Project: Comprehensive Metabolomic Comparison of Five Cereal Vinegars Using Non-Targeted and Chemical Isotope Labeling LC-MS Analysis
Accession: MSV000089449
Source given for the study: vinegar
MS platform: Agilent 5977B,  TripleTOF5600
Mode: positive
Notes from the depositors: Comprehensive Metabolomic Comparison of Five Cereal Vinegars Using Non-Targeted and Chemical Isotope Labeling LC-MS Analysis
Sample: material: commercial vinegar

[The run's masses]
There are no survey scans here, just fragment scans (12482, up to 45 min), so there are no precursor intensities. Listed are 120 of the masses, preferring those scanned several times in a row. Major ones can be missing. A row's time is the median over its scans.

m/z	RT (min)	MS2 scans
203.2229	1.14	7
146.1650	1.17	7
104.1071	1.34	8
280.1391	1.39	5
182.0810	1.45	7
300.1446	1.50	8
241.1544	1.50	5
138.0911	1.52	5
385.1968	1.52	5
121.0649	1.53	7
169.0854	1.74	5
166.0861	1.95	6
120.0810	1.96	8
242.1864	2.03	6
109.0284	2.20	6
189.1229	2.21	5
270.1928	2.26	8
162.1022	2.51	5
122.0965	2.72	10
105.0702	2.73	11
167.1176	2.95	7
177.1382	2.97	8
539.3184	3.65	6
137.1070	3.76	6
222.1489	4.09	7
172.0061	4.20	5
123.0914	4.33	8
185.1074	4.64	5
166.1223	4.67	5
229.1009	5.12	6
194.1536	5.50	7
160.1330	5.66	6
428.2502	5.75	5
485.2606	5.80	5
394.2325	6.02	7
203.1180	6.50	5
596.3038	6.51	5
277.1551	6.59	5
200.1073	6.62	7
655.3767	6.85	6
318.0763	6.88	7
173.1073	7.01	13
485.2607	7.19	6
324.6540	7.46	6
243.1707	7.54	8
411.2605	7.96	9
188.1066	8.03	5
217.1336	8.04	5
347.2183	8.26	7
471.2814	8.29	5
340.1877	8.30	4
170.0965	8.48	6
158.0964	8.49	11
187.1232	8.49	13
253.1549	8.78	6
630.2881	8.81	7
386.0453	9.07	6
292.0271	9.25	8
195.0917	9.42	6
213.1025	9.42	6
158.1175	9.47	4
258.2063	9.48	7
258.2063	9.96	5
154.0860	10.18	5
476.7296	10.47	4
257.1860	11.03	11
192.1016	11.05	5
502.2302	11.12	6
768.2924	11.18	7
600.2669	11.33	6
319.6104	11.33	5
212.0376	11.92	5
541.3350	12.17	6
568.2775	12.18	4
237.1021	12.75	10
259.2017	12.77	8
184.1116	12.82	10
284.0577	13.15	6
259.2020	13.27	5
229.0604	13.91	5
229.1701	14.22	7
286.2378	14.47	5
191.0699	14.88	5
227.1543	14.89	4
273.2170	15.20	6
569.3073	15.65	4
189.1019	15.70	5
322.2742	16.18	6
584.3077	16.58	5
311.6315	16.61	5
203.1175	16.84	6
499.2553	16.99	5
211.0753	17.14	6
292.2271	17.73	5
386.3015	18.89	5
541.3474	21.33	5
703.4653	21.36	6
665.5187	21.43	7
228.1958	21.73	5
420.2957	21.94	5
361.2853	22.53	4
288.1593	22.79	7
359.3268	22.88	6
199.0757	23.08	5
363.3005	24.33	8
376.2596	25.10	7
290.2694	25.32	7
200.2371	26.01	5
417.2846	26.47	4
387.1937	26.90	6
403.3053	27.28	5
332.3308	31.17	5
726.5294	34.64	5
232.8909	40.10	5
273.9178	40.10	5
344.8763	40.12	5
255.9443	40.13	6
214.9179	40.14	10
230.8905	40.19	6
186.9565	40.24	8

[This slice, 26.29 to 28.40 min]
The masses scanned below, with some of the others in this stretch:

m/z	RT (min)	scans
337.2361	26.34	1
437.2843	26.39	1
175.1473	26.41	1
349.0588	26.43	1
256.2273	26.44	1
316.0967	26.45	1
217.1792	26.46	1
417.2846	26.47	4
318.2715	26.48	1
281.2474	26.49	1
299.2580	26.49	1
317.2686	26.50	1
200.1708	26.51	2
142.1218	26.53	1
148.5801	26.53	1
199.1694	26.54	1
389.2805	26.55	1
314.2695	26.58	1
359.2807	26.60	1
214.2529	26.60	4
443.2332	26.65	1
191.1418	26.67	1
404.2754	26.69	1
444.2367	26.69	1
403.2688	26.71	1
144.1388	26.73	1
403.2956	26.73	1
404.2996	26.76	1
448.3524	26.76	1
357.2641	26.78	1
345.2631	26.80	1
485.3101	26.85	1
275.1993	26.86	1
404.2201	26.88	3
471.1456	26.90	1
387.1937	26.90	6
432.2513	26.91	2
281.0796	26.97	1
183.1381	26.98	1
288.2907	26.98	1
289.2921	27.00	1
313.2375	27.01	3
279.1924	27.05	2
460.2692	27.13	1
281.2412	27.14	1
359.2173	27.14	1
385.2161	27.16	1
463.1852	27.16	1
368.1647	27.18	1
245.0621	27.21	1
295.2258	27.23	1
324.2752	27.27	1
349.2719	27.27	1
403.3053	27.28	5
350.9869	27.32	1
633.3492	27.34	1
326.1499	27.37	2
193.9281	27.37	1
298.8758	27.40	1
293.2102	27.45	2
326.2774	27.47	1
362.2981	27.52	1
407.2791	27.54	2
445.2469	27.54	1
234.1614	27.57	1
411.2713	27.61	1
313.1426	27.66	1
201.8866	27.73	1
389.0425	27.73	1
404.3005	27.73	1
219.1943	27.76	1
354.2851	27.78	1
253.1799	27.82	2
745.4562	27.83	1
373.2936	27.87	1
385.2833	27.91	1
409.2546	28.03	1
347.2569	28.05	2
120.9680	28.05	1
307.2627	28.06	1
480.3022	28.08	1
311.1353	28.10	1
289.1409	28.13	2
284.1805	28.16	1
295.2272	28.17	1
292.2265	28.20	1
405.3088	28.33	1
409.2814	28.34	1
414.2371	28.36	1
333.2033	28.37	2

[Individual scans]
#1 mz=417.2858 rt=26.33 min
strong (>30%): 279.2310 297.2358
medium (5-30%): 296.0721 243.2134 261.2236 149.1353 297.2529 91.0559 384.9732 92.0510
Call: Formula: undetermined. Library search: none.

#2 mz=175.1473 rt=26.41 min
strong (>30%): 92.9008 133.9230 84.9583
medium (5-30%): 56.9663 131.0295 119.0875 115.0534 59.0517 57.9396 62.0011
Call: Formula: undetermined. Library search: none.

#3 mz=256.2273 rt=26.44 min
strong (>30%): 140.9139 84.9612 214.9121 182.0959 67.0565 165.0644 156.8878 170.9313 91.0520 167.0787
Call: Ion formula probably C15H30NO2+. Some main peaks are unassigned, so the spectrum may be mixed.

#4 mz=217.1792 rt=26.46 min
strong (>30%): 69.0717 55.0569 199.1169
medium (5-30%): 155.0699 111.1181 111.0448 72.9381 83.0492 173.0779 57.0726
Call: Ion C12H25O3+, likely [M+H]+ of C12H24O3; structure open. Some main peaks are unassigned, so the spectrum may be mixed.

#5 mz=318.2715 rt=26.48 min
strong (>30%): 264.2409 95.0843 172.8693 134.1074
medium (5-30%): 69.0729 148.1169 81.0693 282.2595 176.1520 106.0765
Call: Mass differences fit 3 H2O to 264.2409. Formula: undetermined. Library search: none.

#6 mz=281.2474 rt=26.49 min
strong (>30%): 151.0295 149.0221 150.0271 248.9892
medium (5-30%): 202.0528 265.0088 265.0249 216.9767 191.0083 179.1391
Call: Ion formula probably C18H33O2+. Another ion of the same compound would help confirm this. Some main peaks are unassigned, so the spectrum may be mixed.

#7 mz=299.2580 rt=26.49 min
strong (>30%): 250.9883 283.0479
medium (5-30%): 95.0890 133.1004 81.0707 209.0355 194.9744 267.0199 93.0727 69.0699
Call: Ion C18H35O3+, likely [M+H]+ of C18H34O3; structure open. Some main peaks are unassigned, so the spectrum may be mixed.

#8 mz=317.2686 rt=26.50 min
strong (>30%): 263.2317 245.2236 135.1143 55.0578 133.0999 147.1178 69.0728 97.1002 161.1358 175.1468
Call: Ion formula probably C18H37O4+. Some main peaks are unassigned, so the spectrum may be mixed.

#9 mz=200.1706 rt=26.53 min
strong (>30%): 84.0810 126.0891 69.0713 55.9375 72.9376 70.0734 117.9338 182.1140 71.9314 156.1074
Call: Formula: undetermined. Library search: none.

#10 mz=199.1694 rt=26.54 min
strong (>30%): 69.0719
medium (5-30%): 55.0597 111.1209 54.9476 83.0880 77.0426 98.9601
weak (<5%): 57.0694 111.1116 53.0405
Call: Appears at about the same time as scan 4, and together they fit one molecule, C12H24O3, as [M+H]+ there and [M+H-H2O]+ here. So this ion is probably C12H23O2+.

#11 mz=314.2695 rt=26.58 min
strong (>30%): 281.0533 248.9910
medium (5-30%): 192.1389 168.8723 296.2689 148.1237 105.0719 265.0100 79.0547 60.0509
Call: Ion formula probably C18H36NO3+. Some main peaks are unassigned, so the spectrum may be mixed.

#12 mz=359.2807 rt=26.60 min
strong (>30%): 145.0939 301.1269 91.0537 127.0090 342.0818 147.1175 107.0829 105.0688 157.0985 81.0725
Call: Low-mass fragments fit 147.1175 C11H15+. Formula: undetermined. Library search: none.

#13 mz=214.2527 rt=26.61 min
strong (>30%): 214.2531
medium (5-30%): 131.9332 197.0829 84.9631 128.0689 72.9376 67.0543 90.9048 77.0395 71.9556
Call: Ion formula probably C14H32N+.

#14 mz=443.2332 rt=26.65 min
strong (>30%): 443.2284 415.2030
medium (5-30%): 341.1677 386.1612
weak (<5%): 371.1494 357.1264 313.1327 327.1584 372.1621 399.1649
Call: Neutral formula C28H30N2O3 ([M+H]+); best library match Rhodamine 6g, SMILES CCN=c1cc2oc3cc(NCC)c(C)cc3c(-c3ccccc3C(=O)OCC)c-2cc1C.
Annotated peaks: 313.1327 C21H17N2O+ | 341.1677 C23H21N2O+ | 357.1264 C22H17N2O3+ (loss of C6H14) | 386.1612 C24H22N2O3+• | 415.2030 C26H27N2O3+ (loss of C2H4)

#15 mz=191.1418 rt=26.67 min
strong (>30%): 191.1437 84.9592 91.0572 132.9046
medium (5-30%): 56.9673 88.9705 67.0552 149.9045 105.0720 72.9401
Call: Ion formula probably C13H19O+. The call may need more than this one scan. Some main peaks are unassigned, so the spectrum may be mixed.

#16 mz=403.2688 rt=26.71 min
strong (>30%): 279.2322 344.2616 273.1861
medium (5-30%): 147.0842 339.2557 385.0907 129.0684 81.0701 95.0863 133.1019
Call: Mass differences fit CH2O2 + H2O to 339.2557. Low-mass fragments fit 133.1019 C10H13+, 95.0863 C7H11+, 81.0701 C6H9+. Formula: undetermined. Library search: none.

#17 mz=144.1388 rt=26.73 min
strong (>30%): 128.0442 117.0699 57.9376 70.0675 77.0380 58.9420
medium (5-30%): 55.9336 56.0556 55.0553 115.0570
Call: Low-mass fragments fit 55.0553 C4H7+. Formula: undetermined. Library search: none.

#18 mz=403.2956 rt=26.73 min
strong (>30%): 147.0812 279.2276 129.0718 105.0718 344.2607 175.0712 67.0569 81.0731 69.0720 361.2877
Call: Mass differences fit C2H2O to 361.2877. Formula: undetermined. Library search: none.

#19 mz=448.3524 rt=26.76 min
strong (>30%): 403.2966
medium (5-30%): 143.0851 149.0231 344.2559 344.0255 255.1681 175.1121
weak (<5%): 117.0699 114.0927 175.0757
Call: Mass differences fit C2H7N to 403.2966. Formula candidates: C26H46N3O3+ 0.34. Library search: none.

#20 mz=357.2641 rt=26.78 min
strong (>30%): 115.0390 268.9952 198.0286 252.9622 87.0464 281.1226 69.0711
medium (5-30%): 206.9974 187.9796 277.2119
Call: Low-mass fragments fit 115.0390 C5H7O3+, 69.0711 C5H9+. Formula: undetermined. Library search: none.

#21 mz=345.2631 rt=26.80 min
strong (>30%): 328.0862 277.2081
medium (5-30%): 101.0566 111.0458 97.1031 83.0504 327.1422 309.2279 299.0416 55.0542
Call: Low-mass fragments fit 83.0504 C5H7O+, 55.0542 C4H7+. Formula: undetermined. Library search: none.

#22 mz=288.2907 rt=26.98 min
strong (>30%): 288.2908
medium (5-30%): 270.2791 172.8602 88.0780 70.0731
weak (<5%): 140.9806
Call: Ion formula probably C17H38NO2+.

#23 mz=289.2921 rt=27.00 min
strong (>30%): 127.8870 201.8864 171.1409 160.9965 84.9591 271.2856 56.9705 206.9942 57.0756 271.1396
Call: Ion formula probably C17H38NO2+. The selected precursor is its M+1 isotope peak.

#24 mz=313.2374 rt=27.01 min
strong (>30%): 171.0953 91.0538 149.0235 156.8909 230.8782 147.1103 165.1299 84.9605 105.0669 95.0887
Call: Ion formula probably C18H33O4+. Some main peaks are unassigned, so the spectrum may be mixed.

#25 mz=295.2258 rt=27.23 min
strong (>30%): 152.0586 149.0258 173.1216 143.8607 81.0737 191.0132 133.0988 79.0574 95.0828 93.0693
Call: Ion formula probably C18H31O3+. Another ion of the same compound would help confirm this. Some main peaks are unassigned, so the spectrum may be mixed.

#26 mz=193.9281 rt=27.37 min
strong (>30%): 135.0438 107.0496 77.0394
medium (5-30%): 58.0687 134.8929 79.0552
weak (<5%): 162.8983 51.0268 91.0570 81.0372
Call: Formula: undetermined. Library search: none.

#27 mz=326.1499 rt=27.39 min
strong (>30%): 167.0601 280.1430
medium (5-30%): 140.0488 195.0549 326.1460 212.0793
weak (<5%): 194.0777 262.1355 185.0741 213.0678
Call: Ion C18H20N3O3+, likely [M+H]+ of C18H19N3O3; structure open.
Annotated peaks: 140.0488 C10H6N+ | 167.0601 C11H7N2+ | 195.0549 C12H7N2O+ | 262.1355 C17H16N3+ (loss of CH2O2 + H2O)
Structure candidates for C18H19N3O3 [M+H]+, most likely first: CCC(C)C(NC(=O)c1cc2c(cn1)[nH]c1ccccc12)C(=O)O: 0.12 | CCC(C)C(NC(=O)c1nccc2c1[nH]c1ccccc12)C(=O)O (in silico): 0.09 | CC(C)CC(NC(=O)c1cc2c(cn1)[nH]c1ccccc12)C(=O)O: 0.05 | none of these: 0.74

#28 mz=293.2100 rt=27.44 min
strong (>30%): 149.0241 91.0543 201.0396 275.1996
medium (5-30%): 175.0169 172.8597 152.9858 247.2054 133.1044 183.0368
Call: Ion formula probably C18H29O3+.

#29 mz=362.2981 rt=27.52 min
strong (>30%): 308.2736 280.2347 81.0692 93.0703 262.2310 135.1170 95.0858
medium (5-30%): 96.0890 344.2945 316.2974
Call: Ion C20H41O5+, likely [M+H]+ of C20H40O5; structure open. The selected precursor is its M+1 isotope peak.

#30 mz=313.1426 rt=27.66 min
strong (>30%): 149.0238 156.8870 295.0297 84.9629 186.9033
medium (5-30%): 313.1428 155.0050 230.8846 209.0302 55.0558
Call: [M+H]+ of C19H20O4; a weak lead is Benzyl butyl phthalate, CCCCOC(=O)c1ccccc1C(=O)OCc1ccccc1 or something close to it. Some main peaks are unassigned, so the spectrum may be mixed.

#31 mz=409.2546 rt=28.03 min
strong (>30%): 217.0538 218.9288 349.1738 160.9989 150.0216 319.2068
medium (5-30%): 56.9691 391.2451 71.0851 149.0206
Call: Mass differences fit H2O to 391.2451. Low-mass fragments fit 71.0851 C5H11+. Formula: undetermined. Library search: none.

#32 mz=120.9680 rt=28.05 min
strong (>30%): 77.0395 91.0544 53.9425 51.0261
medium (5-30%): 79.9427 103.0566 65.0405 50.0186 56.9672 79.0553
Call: Formula: undetermined. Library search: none.

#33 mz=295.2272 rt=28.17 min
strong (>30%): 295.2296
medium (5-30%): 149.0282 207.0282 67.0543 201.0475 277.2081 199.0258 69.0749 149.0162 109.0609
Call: Ion formula probably C18H31O3+. The call may need more than this one scan.

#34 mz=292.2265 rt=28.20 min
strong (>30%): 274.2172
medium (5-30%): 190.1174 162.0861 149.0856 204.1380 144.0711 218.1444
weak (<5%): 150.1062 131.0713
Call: Ion C18H30NO2+, likely [M+H]+ of C18H29NO2; structure open.
Annotated peaks: 204.1380 C13H18NO+ (loss of C5H12O) | 274.2172 C18H28NO+ (loss of H2O)

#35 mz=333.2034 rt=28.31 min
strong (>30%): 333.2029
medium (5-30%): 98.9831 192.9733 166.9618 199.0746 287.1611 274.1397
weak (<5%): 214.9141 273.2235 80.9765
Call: Ion formula probably C18H30NaO4+. Another ion of the same compound would help confirm this.

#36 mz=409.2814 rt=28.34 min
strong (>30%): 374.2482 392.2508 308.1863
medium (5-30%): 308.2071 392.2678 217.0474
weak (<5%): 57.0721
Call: Ion formula probably C21H37N4O4+. A better scan would help confirm this.

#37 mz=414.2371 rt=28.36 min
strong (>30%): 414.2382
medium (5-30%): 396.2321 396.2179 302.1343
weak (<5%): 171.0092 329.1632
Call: Ion formula probably C21H33N3NaO4+. Another ion of the same compound would help confirm this.

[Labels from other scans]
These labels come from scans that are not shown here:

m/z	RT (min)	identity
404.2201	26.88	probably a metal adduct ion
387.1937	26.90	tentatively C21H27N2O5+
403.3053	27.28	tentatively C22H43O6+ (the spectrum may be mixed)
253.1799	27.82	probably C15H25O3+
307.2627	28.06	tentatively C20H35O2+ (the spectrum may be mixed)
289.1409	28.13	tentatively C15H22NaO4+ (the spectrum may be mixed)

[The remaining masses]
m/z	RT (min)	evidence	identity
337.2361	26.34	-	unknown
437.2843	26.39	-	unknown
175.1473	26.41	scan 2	unknown
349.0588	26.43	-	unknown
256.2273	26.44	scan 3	tentatively C15H30NO2+ (the spectrum may be mixed)
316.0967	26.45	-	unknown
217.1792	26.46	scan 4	probably C12H24O3 [M+H]+ (the spectrum may be mixed)
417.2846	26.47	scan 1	unknown
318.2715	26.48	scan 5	unknown
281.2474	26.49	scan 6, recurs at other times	tentatively C18H33O2+ (the spectrum may be mixed) (perhaps background, or a peak's tail)
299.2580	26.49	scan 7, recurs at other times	probably C18H34O3 [M+H]+ (the spectrum may be mixed) (perhaps background, or a peak's tail)
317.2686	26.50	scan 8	tentatively C18H37O4+ (the spectrum may be mixed)
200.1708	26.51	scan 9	unknown
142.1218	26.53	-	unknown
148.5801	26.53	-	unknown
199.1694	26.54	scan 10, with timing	probably [M+H-H2O]+ of the molecule that gives 217.1792 (C12H24O3)
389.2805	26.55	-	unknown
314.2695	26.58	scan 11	tentatively C18H36NO3+ (the spectrum may be mixed)
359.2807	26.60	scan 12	unknown
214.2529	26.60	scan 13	tentatively C14H32N+
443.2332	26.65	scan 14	putatively Rhodamine 6g, C28H30N2O3 [M+H]+, usually a lab contaminant
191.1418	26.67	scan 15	tentatively C13H19O+ (the spectrum may be mixed)
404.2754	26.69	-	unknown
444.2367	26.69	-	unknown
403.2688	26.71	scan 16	unknown
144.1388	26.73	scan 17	unknown
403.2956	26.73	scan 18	unknown
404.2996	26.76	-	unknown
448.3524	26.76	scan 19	unknown
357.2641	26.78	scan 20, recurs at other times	unknown (perhaps background, or a peak's tail)
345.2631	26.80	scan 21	unknown
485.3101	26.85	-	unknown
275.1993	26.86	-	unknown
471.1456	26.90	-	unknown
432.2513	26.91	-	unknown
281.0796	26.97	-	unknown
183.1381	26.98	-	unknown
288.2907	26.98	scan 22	tentatively C17H38NO2+
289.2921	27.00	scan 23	perhaps an isotope peak of C17H38NO2+
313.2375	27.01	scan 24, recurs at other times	tentatively C18H33O4+ (the spectrum may be mixed) (perhaps background, or a peak's tail)
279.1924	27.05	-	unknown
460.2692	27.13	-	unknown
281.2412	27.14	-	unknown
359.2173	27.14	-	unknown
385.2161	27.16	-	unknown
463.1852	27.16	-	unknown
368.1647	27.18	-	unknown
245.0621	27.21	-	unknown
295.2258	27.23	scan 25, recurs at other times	tentatively C18H31O3+ (the spectrum may be mixed) (perhaps background, or a peak's tail)
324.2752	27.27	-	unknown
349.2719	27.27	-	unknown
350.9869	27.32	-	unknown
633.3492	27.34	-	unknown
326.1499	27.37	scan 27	probably C18H19N3O3 [M+H]+
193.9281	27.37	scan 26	unknown
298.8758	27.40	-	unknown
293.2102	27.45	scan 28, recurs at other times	tentatively C18H29O3+ (perhaps background, or a peak's tail)
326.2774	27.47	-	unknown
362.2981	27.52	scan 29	perhaps an isotope peak of C20H41O5+
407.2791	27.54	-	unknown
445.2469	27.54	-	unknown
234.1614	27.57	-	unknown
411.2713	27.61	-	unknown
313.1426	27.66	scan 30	tentatively Benzyl butyl phthalate or an isomer, C19H20O4 [M+H]+ (the spectrum may be mixed), usually a lab contaminant
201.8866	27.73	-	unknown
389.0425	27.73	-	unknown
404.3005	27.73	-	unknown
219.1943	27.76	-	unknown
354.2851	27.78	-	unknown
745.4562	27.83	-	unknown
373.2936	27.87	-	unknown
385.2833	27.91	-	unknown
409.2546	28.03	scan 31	unknown
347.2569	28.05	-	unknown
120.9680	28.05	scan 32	unknown
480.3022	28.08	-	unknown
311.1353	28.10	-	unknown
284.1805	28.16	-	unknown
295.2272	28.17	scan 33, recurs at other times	tentatively C18H31O3+ (perhaps background, or a peak's tail)
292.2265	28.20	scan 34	probably C18H29NO2 [M+H]+
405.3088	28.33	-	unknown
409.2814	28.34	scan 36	tentatively C21H37N4O4+
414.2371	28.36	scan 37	tentatively C21H33N3NaO4+
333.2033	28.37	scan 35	tentatively C18H30NaO4+

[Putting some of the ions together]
- At 26.46 min, 2 masses probably come from one molecule, C12H24O3: 217.1792 [M+H]+ and 199.1694 [M+H-H2O]+.